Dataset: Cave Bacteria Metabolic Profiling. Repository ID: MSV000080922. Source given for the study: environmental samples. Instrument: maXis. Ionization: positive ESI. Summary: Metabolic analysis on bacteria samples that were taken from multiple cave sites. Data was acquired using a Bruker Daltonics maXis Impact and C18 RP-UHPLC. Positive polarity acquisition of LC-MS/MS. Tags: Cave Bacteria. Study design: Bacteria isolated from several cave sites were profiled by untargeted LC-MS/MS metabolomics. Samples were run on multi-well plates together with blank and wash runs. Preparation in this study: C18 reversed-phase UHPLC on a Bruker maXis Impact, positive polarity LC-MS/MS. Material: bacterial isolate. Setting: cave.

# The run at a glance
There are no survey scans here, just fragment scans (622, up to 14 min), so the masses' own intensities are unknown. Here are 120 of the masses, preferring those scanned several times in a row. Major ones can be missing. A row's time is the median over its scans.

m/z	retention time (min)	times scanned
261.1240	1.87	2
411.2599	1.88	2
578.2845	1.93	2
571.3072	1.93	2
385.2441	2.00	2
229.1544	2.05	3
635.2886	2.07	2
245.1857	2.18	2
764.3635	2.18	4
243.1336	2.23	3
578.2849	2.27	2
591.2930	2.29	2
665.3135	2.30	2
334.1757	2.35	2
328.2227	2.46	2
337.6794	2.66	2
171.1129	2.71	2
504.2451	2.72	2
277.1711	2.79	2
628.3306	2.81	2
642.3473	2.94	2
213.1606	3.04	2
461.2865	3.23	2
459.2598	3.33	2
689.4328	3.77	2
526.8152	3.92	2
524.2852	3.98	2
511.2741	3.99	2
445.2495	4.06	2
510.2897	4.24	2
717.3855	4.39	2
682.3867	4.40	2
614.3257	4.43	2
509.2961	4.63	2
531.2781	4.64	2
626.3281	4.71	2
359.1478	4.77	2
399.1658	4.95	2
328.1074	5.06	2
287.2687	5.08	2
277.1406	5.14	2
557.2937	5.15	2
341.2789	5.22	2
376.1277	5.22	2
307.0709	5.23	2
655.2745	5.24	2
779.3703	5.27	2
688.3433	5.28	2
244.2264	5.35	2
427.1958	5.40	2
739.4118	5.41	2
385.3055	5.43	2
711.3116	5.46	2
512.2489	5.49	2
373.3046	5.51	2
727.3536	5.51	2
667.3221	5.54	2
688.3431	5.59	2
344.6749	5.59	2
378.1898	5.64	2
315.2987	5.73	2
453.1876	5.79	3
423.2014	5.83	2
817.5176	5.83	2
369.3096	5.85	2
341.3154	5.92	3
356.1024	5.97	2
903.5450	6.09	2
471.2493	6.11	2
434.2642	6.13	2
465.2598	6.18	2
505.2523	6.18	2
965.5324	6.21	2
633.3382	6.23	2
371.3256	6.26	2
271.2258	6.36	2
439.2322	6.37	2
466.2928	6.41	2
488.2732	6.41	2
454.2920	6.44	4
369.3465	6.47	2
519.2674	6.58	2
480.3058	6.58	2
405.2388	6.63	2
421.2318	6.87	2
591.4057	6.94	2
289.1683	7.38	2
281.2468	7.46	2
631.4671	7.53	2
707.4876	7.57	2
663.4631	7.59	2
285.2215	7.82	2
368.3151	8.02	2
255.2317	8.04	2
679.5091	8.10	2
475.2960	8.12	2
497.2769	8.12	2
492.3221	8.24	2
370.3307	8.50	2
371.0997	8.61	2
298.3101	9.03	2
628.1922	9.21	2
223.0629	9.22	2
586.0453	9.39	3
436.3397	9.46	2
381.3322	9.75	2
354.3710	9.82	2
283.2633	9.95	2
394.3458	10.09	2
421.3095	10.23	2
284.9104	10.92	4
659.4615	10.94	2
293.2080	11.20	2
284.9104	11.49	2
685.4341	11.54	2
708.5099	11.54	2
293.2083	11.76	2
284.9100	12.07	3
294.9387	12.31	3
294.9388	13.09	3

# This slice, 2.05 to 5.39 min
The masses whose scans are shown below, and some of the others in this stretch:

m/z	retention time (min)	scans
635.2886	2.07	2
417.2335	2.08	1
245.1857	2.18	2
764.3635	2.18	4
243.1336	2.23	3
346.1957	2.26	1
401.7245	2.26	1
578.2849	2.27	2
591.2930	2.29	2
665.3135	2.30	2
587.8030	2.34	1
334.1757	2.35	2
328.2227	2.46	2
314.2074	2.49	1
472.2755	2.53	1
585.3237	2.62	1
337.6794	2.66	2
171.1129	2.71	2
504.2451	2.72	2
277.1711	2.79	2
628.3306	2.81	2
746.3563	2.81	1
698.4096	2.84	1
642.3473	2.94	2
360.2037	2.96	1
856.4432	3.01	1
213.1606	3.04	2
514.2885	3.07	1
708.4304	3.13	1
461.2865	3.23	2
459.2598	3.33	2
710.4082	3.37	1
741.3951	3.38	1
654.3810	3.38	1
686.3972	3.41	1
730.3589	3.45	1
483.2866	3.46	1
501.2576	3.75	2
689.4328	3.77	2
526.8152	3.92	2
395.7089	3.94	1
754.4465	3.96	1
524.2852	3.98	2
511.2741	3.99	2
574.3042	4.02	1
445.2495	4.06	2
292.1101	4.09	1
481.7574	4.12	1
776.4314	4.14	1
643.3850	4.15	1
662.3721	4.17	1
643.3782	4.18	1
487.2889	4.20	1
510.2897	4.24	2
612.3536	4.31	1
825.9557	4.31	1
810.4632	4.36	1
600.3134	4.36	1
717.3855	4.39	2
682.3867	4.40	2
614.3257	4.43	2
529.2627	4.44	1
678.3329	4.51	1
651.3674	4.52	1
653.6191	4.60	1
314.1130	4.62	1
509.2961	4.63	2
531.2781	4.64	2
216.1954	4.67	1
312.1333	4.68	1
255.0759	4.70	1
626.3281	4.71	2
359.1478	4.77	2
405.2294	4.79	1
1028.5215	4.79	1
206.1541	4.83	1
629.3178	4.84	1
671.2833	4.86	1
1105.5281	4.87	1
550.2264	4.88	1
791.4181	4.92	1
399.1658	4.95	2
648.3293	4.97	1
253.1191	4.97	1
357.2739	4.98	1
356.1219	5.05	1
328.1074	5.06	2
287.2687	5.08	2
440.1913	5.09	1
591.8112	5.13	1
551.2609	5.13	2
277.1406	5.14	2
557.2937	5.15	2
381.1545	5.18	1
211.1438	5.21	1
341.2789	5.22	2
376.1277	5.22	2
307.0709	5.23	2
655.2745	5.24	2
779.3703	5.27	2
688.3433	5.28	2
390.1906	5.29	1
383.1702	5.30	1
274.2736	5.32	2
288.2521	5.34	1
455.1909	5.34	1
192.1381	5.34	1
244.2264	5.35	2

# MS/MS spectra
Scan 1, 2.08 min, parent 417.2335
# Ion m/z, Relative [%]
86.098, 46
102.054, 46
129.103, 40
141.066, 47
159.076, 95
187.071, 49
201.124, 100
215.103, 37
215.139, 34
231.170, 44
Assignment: Likely formula C18H32N4O7 ([M+H]+, ion C18H33N4O7+). Confidence 0.95.
Peak assignments: 86.098: C5H12N+; 102.054: C4H8NO2+; 129.103: C6H13N2O+; 141.066: C6H9N2O2+; 159.076: C6H11N2O3+; 187.071: C7H11N2O4+; 201.124: C9H17N2O3+; 215.103: C9H15N2O4+; 215.139: C10H19N2O3+; 231.170: C11H23N2O3+

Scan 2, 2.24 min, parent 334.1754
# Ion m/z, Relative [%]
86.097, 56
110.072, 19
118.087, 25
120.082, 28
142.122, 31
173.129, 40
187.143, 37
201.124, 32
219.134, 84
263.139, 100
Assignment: Tentatively Ala-Pro-Phe, CC(N)C(=O)N1CCCC1C(=O)NC(Cc1ccccc1)C(=O)O or a related isomer (C17H23N3O4, [M+H]+). Confidence 0.58.
Peak assignments: 86.097: C5H12N+; 110.072: C5H8N3+; 118.087: C5H12NO2+; 120.082: C8H10N+; 142.122: C8H16NO+; 173.129: C8H17N2O2+; 187.143: C9H19N2O2+; 201.124: C9H17N2O3+; 219.134: C9H19N2O4+; 263.139: C14H19N2O3+ (C3H5NO lost)

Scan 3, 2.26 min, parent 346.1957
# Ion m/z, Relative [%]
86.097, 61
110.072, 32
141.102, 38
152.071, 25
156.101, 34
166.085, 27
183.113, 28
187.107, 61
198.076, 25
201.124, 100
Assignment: Likely formula C15H27N3O6 ([M+H]+, ion C15H28N3O6+). Confidence 0.95.
Peak assignments: 86.097: C5H12N+; 110.072: C5H8N3+; 141.102: C7H13N2O+; 152.071: C8H10NO2+; 156.101: C8H14NO2+; 166.085: C9H12NO2+; 183.113: C9H15N2O2+; 187.107: C8H15N2O3+; 198.076: C9H12NO4+; 201.124: C9H17N2O3+

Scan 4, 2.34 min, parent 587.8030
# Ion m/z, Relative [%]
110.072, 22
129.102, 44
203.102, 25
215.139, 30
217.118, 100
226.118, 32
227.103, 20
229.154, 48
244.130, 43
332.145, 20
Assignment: Unassigned.

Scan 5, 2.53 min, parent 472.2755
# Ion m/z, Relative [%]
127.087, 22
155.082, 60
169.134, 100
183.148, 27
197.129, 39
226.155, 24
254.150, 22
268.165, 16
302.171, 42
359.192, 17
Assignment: Likely formula C21H37N5O7 ([M+H]+, ion C21H38N5O7+). Confidence 0.98.
Possible structures for C21H37N5O7 [M+H]+ (probability): 0.05 CC(C)CC(N)C(=O)NCC(=O)N1CCCC1C(=O)NC(C(=O)NC(CO)C(=O)O)C(C)C (in silico); 0.05 CCC(C)C(N)C(=O)NCC(=O)N1CCCC1C(=O)NC(C(=O)NC(CO)C(=O)O)C(C)C (in silico); 0.90 something else
Peak assignments: 127.087: C6H11N2O+; 155.082: C7H11N2O2+; 169.134: C9H17N2O+; 183.148: C10H19N2O+; 197.129: C10H17N2O2+; 226.155: C11H20N3O2+; 254.150: C12H20N3O3+; 359.192: C15H27N4O6+

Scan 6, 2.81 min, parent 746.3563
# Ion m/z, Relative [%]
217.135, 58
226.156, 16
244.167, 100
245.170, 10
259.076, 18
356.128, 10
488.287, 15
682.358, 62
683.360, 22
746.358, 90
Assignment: Likely formula C35H51N7O9S ([M+H]+, ion C35H52N7O9S+). Confidence 0.96. Likely class: Polypeptides.
Possible structures for C35H51N7O9S [M+H]+ (probability): 0.20 CS(=O)CCC(NC(=O)C1CCC(=O)N1)C(=O)N1CCCC1C(=O)NC(Cc1ccccc1)C(=O)N1CCCC1C(=O)NC(CCCCN)C(=O)O (in silico); 0.80 something else
Peak assignments: 226.156: C11H20N3O2+; 746.358: C35H52N7O9S+ (precursor)

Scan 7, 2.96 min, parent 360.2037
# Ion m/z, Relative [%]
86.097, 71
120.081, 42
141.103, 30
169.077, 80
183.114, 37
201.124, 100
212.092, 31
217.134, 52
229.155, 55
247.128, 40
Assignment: Fragments with one fitting formula: 86.097 C5H12N+.

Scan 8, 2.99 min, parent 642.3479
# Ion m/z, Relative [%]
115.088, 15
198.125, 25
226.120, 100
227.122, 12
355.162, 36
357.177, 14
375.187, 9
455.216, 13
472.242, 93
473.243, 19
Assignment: Likely formula C28H47N7O10 ([M+H]+, ion C28H48N7O10+). Confidence 0.98.
Possible structures for C28H47N7O10 [M+H]+ (probability): 0.10 CCC(C)C(NC(=O)CN)C(=O)N1CCCC1C(=O)NC(CCC(N)=O)C(=O)NC(CCC(=O)O)C(=O)NC(C(=O)O)C(C)C (in silico); 0.90 something else
Peak assignments: 115.088: C5H11N2O+; 198.125: C9H16N3O2+

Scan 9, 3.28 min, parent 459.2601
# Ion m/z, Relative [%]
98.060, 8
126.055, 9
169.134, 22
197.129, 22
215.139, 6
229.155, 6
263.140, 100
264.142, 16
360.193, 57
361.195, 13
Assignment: Likely formula C24H34N4O5 ([M+H]+, ion C24H35N4O5+). Confidence 0.99. Likely class: Polypeptides.
Possible structures for C24H34N4O5 [M+H]+ (probability): 0.23 CC(C)C(N)C(=O)N1CCCC1C(=O)N1CCCC1C(=O)NC(Cc1ccccc1)C(=O)O (in silico); 0.77 something else
Peak assignments: 98.060: C5H8NO+; 126.055: C6H8NO2+; 169.134: C9H17N2O+; 197.129: C10H17N2O2+; 215.139: C10H19N2O3+; 229.155: C11H21N2O3+; 263.140: C14H19N2O3+; 360.193: C19H26N3O4+ (C5H9NO lost)

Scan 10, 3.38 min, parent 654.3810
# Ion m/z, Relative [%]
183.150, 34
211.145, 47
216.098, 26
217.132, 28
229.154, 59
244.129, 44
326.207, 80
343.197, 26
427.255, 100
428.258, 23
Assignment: Likely formula C30H51N7O9 ([M+H]+, ion C30H52N7O9+). Confidence 0.96. Likely class: Polypeptides.
Possible structures for C30H51N7O9 [M+H]+ (probability): 0.18 CCC(C)C(NC(=O)C(N)CC(N)=O)C(=O)N1CCCC1C(=O)N1CCCC1C(=O)NC(CC(C)C)C(=O)NC(C(=O)O)C(C)O; 0.07 CC(C)CC(NC(=O)C1CCCN1C(=O)C1CCCN1C(=O)C(CC(C)C)NC(=O)C(N)CC(N)=O)C(=O)NC(C(=O)O)C(C)O; 0.03 CC(C)CC(N)C(=O)NC(CC(N)=O)C(=O)N1CCCC1C(=O)N1CCCC1C(=O)NC(CC(C)C)C(=O)NC(C(=O)O)C(C)O (in silico); 0.72 something else
Peak assignments: 183.150: C10H19N2O+; 211.145: C11H19N2O2+; 229.154: C11H21N2O3+

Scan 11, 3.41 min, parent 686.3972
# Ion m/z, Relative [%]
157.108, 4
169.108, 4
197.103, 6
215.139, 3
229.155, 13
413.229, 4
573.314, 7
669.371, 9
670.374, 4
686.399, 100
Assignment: Tentatively CCC(C)C(NC(=O)C1CCCN1C(=O)C(Cc1ccccc1)NC(=O)C1CCCN1C(=O)CNC(=O)C(N)CCCNC(=N)N)C(=O)O or a related isomer (C33H51N9O7, [M+H]+). Confidence 0.62. Likely class: Polypeptides.
Peak assignments: 157.108: C6H13N4O+; 169.108: C7H13N4O+; 229.155: C11H21N2O3+; 669.371: C33H49N8O7+ (NH3 lost); 686.399: C33H52N9O7+ (precursor)

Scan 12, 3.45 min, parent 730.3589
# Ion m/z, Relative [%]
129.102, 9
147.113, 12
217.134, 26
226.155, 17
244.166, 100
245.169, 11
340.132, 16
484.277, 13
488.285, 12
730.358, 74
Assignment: Elutes with scan 11, and together they fit one molecule, C33H51N9O7, as [M+H]+ there and [M+2Na-H]+ here. Going by this scan only: Likely formula C35H51N7O8S ([M+H]+, ion C35H52N7O8S+). Confidence 0.92.
Possible structures for C35H51N7O8S [M+H]+ (probability): 0.23 CSCCC(NC(=O)C1CCC(=O)N1)C(=O)N1CCCC1C(=O)NC(Cc1ccccc1)C(=O)N1CCCC1C(=O)NC(CCCCN)C(=O)O (in silico); 0.77 something else
Peak assignments: 129.102: C6H13N2O+; 147.113: C6H15N2O2+; 217.134: C13H17N2O+; 226.155: C11H20N3O2+; 244.166: C11H22N3O3+; 730.358: C35H52N7O8S+ (precursor)

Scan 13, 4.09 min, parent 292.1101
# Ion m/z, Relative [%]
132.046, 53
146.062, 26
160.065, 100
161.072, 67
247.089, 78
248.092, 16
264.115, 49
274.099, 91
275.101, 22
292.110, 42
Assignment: Likely formula C17H13N3O2 ([M+H]+, ion C17H14N3O2+). Confidence 0.99.
Peak assignments: 132.046: C8H6NO+; 146.062: C9H8NO+; 161.072: C9H9N2O+; 247.089: C16H11N2O+ (CH3NO lost); 264.115: C16H14N3O+ (CO lost); 274.099: C17H12N3O+ (H2O lost); 292.110: C17H14N3O2+ (precursor)

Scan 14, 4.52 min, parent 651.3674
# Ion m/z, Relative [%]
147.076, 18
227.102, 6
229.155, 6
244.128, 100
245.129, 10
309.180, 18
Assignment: Composition C31H51N6O9+; not identified further. Confidence 0.95.
Peak assignments: 147.076: C5H11N2O3+; 229.155: C11H21N2O3+; 244.128: C10H18N3O4+

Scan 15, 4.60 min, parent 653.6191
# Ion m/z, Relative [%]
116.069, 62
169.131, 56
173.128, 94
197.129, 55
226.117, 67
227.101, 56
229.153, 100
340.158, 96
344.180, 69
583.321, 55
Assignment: Candidate ion formulas, none certain: C40H81N2O4+ 0.31. Fragments with one fitting formula: 116.069 C5H10NO2+.

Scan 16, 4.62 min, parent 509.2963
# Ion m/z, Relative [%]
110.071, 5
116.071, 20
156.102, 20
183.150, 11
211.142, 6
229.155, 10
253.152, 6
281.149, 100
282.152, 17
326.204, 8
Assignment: Likely formula C25H40N4O7 ([M+H]+, ion C25H41N4O7+). Confidence 0.90. Likely class: Polypeptides.
Peak assignments: 110.071: C5H8N3+; 116.071: C5H10NO2+; 156.102: C8H14NO2+; 183.150: C10H19N2O+; 211.142: C6H19N4O4+; 229.155: C11H21N2O3+

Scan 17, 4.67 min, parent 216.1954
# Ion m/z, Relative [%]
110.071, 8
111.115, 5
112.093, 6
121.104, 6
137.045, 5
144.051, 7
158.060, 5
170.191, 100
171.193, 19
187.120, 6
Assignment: Likely formula C12H25NO2 ([M+H]+, ion C12H26NO2+). Confidence 0.84. Likely class: Carboxylic acids and derivatives.
Possible structures for C12H25NO2 [M+H]+ (probability): 0.21 2-aminododecanoic acid, CCCCCCCCCCC(N)C(=O)O; 0.79 something else
Peak assignments: 170.191: C11H24N+ (CH2O2 lost)

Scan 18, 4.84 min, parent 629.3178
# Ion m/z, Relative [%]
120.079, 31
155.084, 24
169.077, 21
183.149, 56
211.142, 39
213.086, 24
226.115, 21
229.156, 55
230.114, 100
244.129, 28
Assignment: No confident match or formula.

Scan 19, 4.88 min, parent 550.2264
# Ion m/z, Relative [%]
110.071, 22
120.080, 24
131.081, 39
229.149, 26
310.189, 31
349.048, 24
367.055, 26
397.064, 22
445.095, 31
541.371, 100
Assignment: No confident match or formula.

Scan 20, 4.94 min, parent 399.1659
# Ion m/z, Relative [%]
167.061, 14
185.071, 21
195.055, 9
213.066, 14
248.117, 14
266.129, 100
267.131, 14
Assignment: Likely formula C20H22N4O5 ([M+H]+, ion C20H23N4O5+). Confidence 0.99.
Possible structures for C20H22N4O5 [M+H]+ (probability): 0.20 CC(C)C(NC(=O)c1cc2c(cn1)[nH]c1ccccc12)C(=O)NC(CO)C(=O)O (in silico); 0.80 something else
Peak assignments: 167.061: C11H7N2+; 185.071: C11H9N2O+; 195.055: C12H7N2O+; 213.066: C12H9N2O2+; 248.117: C16H14N3+; 266.129: C16H16N3O+

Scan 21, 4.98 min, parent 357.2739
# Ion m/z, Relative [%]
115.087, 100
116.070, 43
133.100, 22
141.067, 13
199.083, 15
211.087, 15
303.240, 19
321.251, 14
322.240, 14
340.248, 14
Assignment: Tentative composition C19H37N2O4+. Confidence 0.61.
Possible structures for C19H36N2O4 [M+H]+ (probability): 0.18 2,5-bis(heptanoylamino)pentanoic acid, CCCCCCC(=O)NCCCC(NC(=O)CCCCCC)C(=O)O; 0.09 CCCCCCCC(=O)CCCCCC(=O)NC(CCCN)C(=O)O (in silico); 0.73 something else
Peak assignments: 115.087: C5H11N2O+; 116.070: C5H10NO2+; 133.100: C10H13+; 141.067: C6H9N2O2+; 321.251: C19H33N2O2+ (2 H2O lost); 322.240: C19H32NO3+ (H2O + NH3 lost); 340.248: C19H34NO4+ (NH3 lost)

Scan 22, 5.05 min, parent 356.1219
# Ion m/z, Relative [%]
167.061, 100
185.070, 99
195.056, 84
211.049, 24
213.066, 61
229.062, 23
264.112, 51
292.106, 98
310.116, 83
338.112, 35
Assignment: Likely formula C18H17N3O5 ([M+H]+, ion C18H18N3O5+). Confidence 0.91.
Possible structures for C18H17N3O5 [M+H]+ (probability): 0.21 CC(C)C(NC(=O)c1nc(C(=O)O)cc2c1[nH]c1ccccc12)C(=O)O (in silico); 0.79 something else
Peak assignments: 167.061: C11H7N2+; 185.070: C11H9N2O+; 195.056: C12H7N2O+; 211.049: C12H7N2O2+; 213.066: C12H9N2O2+; 264.112: C16H14N3O+ (C2H4O4 lost); 310.116: C17H16N3O3+ (CH2O2 lost); 338.112: C18H16N3O4+ (H2O lost)

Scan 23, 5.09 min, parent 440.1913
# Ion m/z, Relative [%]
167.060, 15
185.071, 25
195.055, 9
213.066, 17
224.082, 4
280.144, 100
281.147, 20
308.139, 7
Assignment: Likely formula C22H25N5O5 ([M+H]+, ion C22H26N5O5+). Confidence 0.79.
Possible structures for C22H25N5O5 [M+H]+ (probability): 0.18 CC(C)CC(NC(=O)c1cc2c(cn1)[nH]c1ccccc12)C(=O)NC(CC(N)=O)C(=O)O (in silico); 0.82 something else
Peak assignments: 167.060: C11H7N2+; 185.071: C11H9N2O+; 195.055: C12H7N2O+; 213.066: C12H9N2O2+; 224.082: C13H10N3O+

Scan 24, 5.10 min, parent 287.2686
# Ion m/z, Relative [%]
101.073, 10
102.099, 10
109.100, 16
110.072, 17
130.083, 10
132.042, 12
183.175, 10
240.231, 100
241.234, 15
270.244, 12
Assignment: Tentative composition C16H35N2O2+. Confidence 0.68.
Possible structures for C16H34N2O2 [M+H]+ (probability): 0.14 N-[3-[hydroxy(methyl)amino]propyl]dodecanamide, CCCCCCCCCCCC(=O)NCCCN(C)O; 0.86 something else
Peak assignments: 101.073: C4H9N2O+; 109.100: C8H13+; 183.175: C12H23O+; 240.231: C15H30NO+ (CH5NO lost); 270.244: C16H32NO2+ (NH3 lost)

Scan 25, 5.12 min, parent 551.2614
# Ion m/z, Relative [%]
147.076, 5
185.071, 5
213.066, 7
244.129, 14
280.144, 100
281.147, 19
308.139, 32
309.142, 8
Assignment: Likely formula C28H34N6O6 ([M+H]+, ion C28H35N6O6+). Confidence 0.95. Likely class: Carboxylic acids and derivatives.
Peak assignments: 147.076: C5H11N2O3+; 185.071: C11H9N2O+; 213.066: C12H9N2O2+; 244.129: C10H18N3O4+; 280.144: C17H18N3O+

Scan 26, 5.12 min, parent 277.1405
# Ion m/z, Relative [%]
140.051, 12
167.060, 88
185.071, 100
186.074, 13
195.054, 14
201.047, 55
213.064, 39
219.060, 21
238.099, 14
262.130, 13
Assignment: Tentative composition C14H22NaO4+. This ion alone may not settle the call. Some main peaks are unassigned, so the spectrum may be mixed.

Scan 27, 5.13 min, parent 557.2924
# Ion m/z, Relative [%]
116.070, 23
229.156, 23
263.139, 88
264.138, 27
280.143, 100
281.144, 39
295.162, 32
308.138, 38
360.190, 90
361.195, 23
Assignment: Fragments with one fitting formula: 116.070 C5H10NO2+.

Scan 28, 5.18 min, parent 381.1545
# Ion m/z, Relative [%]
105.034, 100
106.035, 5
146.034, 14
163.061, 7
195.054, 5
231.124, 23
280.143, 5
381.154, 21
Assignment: Tentative composition C20H21N4O4+. Confidence 0.64.
Possible structures for C20H20N4O4 [M+H]+ (probability): 0.12 CCC(C)C(C(=O)O)N(C(=O)c1ccccc1)C(=O)c1cccc(N=[N+]=[N-])c1 (in silico); 0.88 something else
Peak assignments: 105.034: C7H5O+; 146.034: C7H4N3O+; 163.061: C7H7N4O+; 195.054: C12H7N2O+; 231.124: C12H15N4O+; 280.143: C17H18N3O+; 381.154: C20H21N4O4+ (precursor)

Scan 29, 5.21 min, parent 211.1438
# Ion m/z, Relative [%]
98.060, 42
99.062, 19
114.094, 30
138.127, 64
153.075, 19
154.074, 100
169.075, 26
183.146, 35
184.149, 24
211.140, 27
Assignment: Tentatively Cyclo(proline-leucine), CC(C)CC1NC(=O)C2CCCN2C1=O or a related isomer (C11H18N2O2, [M+H]+). Some main peaks are unassigned, so the spectrum may be mixed.

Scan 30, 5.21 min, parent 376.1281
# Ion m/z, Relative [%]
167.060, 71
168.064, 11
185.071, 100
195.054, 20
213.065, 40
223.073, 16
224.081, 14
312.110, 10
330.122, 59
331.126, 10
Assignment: Likely formula C21H17N3O4 ([M+H]+, ion C21H18N3O4+). Confidence 0.98.
Possible structures for C21H17N3O4 [M+H]+ (probability): 0.17 O=C(NC(Cc1ccc(O)cc1)C(=O)O)c1cc2c(cn1)[nH]c1ccccc12; 0.16 O=C(NC(Cc1ccc(O)cc1)C(=O)O)c1nccc2c1[nH]c1ccccc12 (in silico); 0.67 something else
Peak assignments: 167.060: C11H7N2+; 185.071: C11H9N2O+; 195.054: C12H7N2O+; 213.065: C12H9N2O2+; 224.081: C13H10N3O+; 330.122: C20H16N3O2+ (CH2O2 lost)

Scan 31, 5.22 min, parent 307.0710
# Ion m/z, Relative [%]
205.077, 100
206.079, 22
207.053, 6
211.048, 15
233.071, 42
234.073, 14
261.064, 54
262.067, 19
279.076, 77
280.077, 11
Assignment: Likely formula C17H10N2O4 ([M+H]+, ion C17H11N2O4+). Confidence 0.97. Likely class: Harmala alkaloids.
Possible structures for C17H10N2O4 [M+H]+ (probability): 0.14 O=C(O)c1cc2c([nH]c3ccccc32)c(C(=O)c2ccco2)n1 (in silico); 0.03 O=Cc1ccc(-c2nc(C(=O)O)cc3c2[nH]c2ccccc23)o1 (in silico); 0.83 something else
Peak assignments: 205.077: C14H9N2+; 211.048: C12H7N2O2+ (C5H4O2 lost); 233.071: C15H9N2O+ (C2H2O3 lost); 261.064: C16H9N2O2+ (CH2O2 lost); 279.076: C16H11N2O3+ (CO lost)

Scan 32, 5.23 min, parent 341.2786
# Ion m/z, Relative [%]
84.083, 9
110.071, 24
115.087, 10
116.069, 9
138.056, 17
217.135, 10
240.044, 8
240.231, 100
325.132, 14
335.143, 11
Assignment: Candidate ion formulas, none certain: C19H37N2O3+ 0.30. Fragments with one fitting formula: 115.087 C5H11N2O+, 84.083 C5H10N+.

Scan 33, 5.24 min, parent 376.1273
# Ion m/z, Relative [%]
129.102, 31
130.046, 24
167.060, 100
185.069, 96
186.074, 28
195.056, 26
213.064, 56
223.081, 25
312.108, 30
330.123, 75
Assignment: Likely formula C21H17N3O4 ([M+H]+, ion C21H18N3O4+). This scan alone may not settle the call. Confidence 0.92.
Possible structures for C21H17N3O4 [M+H]+ (probability): 0.15 O=C(NC(Cc1ccc(O)cc1)C(=O)O)c1cc2c(cn1)[nH]c1ccccc12; 0.15 O=C(NC(Cc1ccc(O)cc1)C(=O)O)c1nccc2c1[nH]c1ccccc12 (in silico); 0.70 something else
Peak assignments: 167.060: C11H7N2+; 185.069: C11H9N2O+; 195.056: C12H7N2O+; 213.064: C12H9N2O2+; 330.123: C20H16N3O2+ (CH2O2 lost)

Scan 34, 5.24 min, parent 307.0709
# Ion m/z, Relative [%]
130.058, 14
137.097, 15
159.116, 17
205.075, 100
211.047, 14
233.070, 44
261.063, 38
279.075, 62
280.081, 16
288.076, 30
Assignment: Likely formula C17H10N2O4 ([M+H]+, ion C17H11N2O4+). Some main peaks are unassigned, so the spectrum may be mixed.

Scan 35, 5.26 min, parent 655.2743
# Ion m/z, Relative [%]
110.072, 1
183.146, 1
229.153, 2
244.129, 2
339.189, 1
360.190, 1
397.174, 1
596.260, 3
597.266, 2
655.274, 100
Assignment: No annotation.

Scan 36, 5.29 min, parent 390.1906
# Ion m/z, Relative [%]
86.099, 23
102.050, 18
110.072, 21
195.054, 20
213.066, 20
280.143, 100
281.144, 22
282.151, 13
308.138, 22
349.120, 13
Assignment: Tentative composition C16H28N3O8+. This spectrum alone may not be enough to confirm it. Confidence 0.55.
Possible structures for C16H27N3O8 [M+H]+ (probability): 0.16 Glu-Glu-Leu, CC(C)CC(NC(=O)C(CCC(=O)O)NC(=O)C(N)CCC(=O)O)C(=O)O; 0.03 Glu-Glu-Ile, CCC(C)C(NC(=O)C(CCC(=O)O)NC(=O)C(N)CCC(=O)O)C(=O)O; 0.81 something else
Peak assignments: 110.072: C5H8N3+; 195.054: C12H7N2O+; 213.066: C12H9N2O2+

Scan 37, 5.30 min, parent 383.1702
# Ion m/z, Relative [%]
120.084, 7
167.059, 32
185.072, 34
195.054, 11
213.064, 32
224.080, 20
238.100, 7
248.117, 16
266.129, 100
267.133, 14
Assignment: Tentatively CC(NC(=O)C(NC(=O)c1cc2c(cn1)[nH]c1ccccc12)C(C)C)C(=O)O or a related isomer (C20H22N4O4, [M+H]+). Confidence 0.63. Likely class: Carboxylic acids and derivatives.
Peak assignments: 167.059: C11H7N2+; 185.072: C11H9N2O+; 224.080: C13H10N3O+; 238.100: C14H12N3O+; 248.117: C16H14N3+; 266.129: C16H16N3O+

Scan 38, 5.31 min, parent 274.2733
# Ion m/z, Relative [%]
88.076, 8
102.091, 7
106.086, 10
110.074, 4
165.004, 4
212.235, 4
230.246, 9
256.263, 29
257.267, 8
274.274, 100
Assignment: Composition C16H36NO2+; not identified further. Confidence 0.91.
Possible structures (probability): 0.26 Palmitic acid, CCCCCCCCCCCCCCCC(=O)O as [M+NH4]+; 0.11 Lauryldiethanolamine, CCCCCCCCCCCCN(CCO)CCO as [M+H]+; 0.63 something else
Peak assignments: 88.076: C4H10NO+; 102.091: C5H12NO+; 106.086: C4H12NO2+; 212.235: C14H30N+ (C2H6O2 lost); 230.246: C14H32NO+ (C2H4O lost); 256.263: C16H34NO+ (H2O lost); 274.274: C16H36NO2+ (precursor)

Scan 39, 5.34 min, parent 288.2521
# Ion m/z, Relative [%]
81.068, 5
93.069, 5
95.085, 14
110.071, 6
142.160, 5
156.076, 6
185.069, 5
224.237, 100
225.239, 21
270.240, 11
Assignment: Likely formula C16H33NO3 ([M+H]+, ion C16H34NO3+). Confidence 0.91.
Possible structures for C16H33NO3 [M+H]+ (probability): 0.08 CCCCCCCCCCCCCC(O)C(N)C(=O)O (in silico); 0.05 NC(CCCCCCCCCCCCCCO)C(=O)O (in silico); 0.87 something else
Peak assignments: 93.069: C7H9+; 95.085: C7H11+; 142.160: C9H20N+; 224.237: C15H30N+ (CH2O2 + H2O lost); 270.240: C16H32NO2+ (H2O lost)

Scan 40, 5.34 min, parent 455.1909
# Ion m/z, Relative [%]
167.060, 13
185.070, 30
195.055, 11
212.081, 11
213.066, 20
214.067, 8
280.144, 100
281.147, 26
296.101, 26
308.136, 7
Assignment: Tentative composition C23H27N4O6+. Confidence 0.53.
Peak assignments: 167.060: C11H7N2+; 185.070: C11H9N2O+; 195.055: C12H7N2O+; 212.081: C12H10N3O+; 213.066: C12H9N2O2+; 280.144: C17H18N3O+; 296.101: C16H14N3O3+

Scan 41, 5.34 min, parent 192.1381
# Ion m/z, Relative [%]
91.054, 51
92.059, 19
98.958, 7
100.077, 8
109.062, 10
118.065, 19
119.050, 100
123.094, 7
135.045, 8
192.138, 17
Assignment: Likely DEET, CCN(CC)C(=O)c1cccc(C)c1 (C12H17NO, [M+H]+). Confidence 0.84. Likely class: Benzene and substituted derivatives. This scan alone may not settle the call.
Possible structures for C12H17NO [M+H]+ (probability): 0.84 DEET, CCN(CC)C(=O)c1cccc(C)c1; 0.16 something else
Peak assignments: 91.054: C7H7+; 100.077: C5H10NO+ (C7H8 lost); 118.065: C8H8N+ (C4H10O lost); 119.050: C8H7O+ (C4H11N lost); 192.138: C12H18NO+ (precursor)

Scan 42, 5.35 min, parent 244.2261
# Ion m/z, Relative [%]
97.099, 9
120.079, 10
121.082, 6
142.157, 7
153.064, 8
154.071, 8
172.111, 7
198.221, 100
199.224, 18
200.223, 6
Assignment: Likely formula C14H29NO2 ([M+H]+, ion C14H30NO2+). Confidence 0.83.
Peak assignments: 142.157: C9H20N+; 198.221: C13H28N+ (CH2O2 lost)

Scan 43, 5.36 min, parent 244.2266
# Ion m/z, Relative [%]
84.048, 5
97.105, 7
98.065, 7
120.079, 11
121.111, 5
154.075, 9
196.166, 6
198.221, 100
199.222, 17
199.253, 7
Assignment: Composition C14H30NO2+; not identified further. Confidence 0.94.
Peak assignments: 198.221: C13H28N+ (CH2O2 lost)

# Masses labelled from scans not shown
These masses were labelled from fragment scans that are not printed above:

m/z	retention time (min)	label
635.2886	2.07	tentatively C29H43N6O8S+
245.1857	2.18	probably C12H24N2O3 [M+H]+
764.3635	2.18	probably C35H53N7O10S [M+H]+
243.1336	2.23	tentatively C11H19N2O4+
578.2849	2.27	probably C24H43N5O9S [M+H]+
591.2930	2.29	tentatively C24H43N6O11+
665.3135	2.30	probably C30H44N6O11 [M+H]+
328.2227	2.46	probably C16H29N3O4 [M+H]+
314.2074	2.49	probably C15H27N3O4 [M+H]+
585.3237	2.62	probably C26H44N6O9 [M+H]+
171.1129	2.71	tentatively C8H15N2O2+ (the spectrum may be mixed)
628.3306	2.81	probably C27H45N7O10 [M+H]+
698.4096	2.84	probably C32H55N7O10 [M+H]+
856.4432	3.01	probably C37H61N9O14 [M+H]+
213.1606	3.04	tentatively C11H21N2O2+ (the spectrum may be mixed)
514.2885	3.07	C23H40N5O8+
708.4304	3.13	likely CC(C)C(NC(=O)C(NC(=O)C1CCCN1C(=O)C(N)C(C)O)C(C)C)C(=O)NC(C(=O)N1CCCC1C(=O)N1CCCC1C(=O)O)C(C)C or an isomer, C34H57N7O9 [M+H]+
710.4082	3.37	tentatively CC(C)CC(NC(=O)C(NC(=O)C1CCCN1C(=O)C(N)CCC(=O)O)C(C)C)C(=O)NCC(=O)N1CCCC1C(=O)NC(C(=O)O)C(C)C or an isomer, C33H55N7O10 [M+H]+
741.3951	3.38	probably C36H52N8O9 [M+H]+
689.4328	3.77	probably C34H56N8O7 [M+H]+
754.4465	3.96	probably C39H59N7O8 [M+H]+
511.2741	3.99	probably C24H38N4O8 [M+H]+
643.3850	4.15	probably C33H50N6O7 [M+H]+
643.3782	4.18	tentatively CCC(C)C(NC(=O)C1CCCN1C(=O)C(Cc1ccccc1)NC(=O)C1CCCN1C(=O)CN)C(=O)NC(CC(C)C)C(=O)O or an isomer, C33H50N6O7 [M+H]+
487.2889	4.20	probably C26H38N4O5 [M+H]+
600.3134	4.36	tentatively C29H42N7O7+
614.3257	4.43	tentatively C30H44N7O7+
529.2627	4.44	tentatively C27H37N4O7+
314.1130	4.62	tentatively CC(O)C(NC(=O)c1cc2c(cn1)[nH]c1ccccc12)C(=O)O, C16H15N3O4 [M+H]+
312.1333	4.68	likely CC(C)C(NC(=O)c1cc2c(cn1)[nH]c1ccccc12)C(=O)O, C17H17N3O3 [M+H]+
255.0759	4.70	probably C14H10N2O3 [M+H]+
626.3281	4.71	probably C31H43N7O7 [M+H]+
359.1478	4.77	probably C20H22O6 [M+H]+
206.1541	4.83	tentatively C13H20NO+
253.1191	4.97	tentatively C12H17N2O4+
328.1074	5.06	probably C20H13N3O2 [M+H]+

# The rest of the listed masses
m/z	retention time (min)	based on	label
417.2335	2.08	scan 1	probably C18H32N4O7 [M+H]+
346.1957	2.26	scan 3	probably C15H27N3O6 [M+H]+
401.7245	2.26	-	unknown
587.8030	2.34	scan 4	unknown
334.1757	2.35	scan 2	tentatively Ala-Pro-Phe or an isomer, C17H23N3O4 [M+H]+
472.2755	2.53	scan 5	probably C21H37N5O7 [M+H]+
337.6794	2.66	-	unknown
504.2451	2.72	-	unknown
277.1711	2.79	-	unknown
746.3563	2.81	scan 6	probably C35H51N7O9S [M+H]+
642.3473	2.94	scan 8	probably C28H47N7O10 [M+H]+
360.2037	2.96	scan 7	unknown
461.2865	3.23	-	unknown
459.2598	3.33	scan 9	probably C24H34N4O5 [M+H]+
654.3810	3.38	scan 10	probably C30H51N7O9 [M+H]+
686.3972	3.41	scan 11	tentatively CCC(C)C(NC(=O)C1CCCN1C(=O)C(Cc1ccccc1)NC(=O)C1CCCN1C(=O)CNC(=O)C(N)CCCNC(=N)N)C(=O)O or an isomer, C33H51N9O7 [M+H]+
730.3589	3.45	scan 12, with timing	probably C35H51N7O8S [M+H]+, though it may just be [M+2Na-H]+ of the molecule that gives 686.3972 (C33H51N9O7)
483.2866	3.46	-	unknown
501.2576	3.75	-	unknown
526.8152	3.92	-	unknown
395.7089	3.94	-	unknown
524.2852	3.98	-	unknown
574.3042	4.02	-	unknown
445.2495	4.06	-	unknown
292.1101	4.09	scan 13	probably C17H13N3O2 [M+H]+
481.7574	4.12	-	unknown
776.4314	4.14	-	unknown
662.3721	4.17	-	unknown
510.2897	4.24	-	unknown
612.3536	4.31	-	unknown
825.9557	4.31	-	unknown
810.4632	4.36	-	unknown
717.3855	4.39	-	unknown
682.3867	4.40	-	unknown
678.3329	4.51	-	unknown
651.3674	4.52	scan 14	C31H51N6O9+
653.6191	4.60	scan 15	unknown
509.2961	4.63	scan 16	probably C25H40N4O7 [M+H]+
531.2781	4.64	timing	probably [M+Na]+ of the molecule that gives 509.2961 (C25H40N4O7)
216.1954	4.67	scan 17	probably C12H25NO2 [M+H]+
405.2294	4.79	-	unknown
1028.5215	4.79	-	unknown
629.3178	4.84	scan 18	unknown
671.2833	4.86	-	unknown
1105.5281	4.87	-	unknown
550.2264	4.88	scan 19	unknown
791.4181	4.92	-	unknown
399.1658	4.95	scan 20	probably C20H22N4O5 [M+H]+
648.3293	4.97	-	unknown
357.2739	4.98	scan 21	tentatively C19H37N2O4+
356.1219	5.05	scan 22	probably C18H17N3O5 [M+H]+
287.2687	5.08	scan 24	tentatively C16H35N2O2+
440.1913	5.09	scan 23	probably C22H25N5O5 [M+H]+
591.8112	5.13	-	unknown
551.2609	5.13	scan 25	probably C28H34N6O6 [M+H]+
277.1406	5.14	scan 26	tentatively C14H22NaO4+ (the spectrum may be mixed)
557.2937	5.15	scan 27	unknown
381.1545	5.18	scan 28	tentatively C20H21N4O4+
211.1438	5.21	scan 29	tentatively Cyclo(proline-leucine) or an isomer, C11H18N2O2 [M+H]+ (the spectrum may be mixed)
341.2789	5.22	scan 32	unknown
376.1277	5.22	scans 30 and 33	probably C21H17N3O4 [M+H]+
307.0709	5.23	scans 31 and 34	probably C17H10N2O4 [M+H]+
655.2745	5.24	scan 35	unknown
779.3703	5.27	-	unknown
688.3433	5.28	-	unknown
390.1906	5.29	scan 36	tentatively C16H28N3O8+
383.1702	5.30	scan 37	tentatively CC(NC(=O)C(NC(=O)c1cc2c(cn1)[nH]c1ccccc12)C(C)C)C(=O)O or an isomer, C20H22N4O4 [M+H]+
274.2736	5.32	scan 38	C16H36NO2+
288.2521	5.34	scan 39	probably C16H33NO3 [M+H]+
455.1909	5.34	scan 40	tentatively C23H27N4O6+
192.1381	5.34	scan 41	likely DEET, C12H17NO [M+H]+
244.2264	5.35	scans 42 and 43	probably C14H29NO2 [M+H]+

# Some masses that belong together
- At 4.63 min, 2 masses probably come from one molecule, C25H40N4O7: 509.2961 [M+H]+ and 531.2781 [M+Na]+.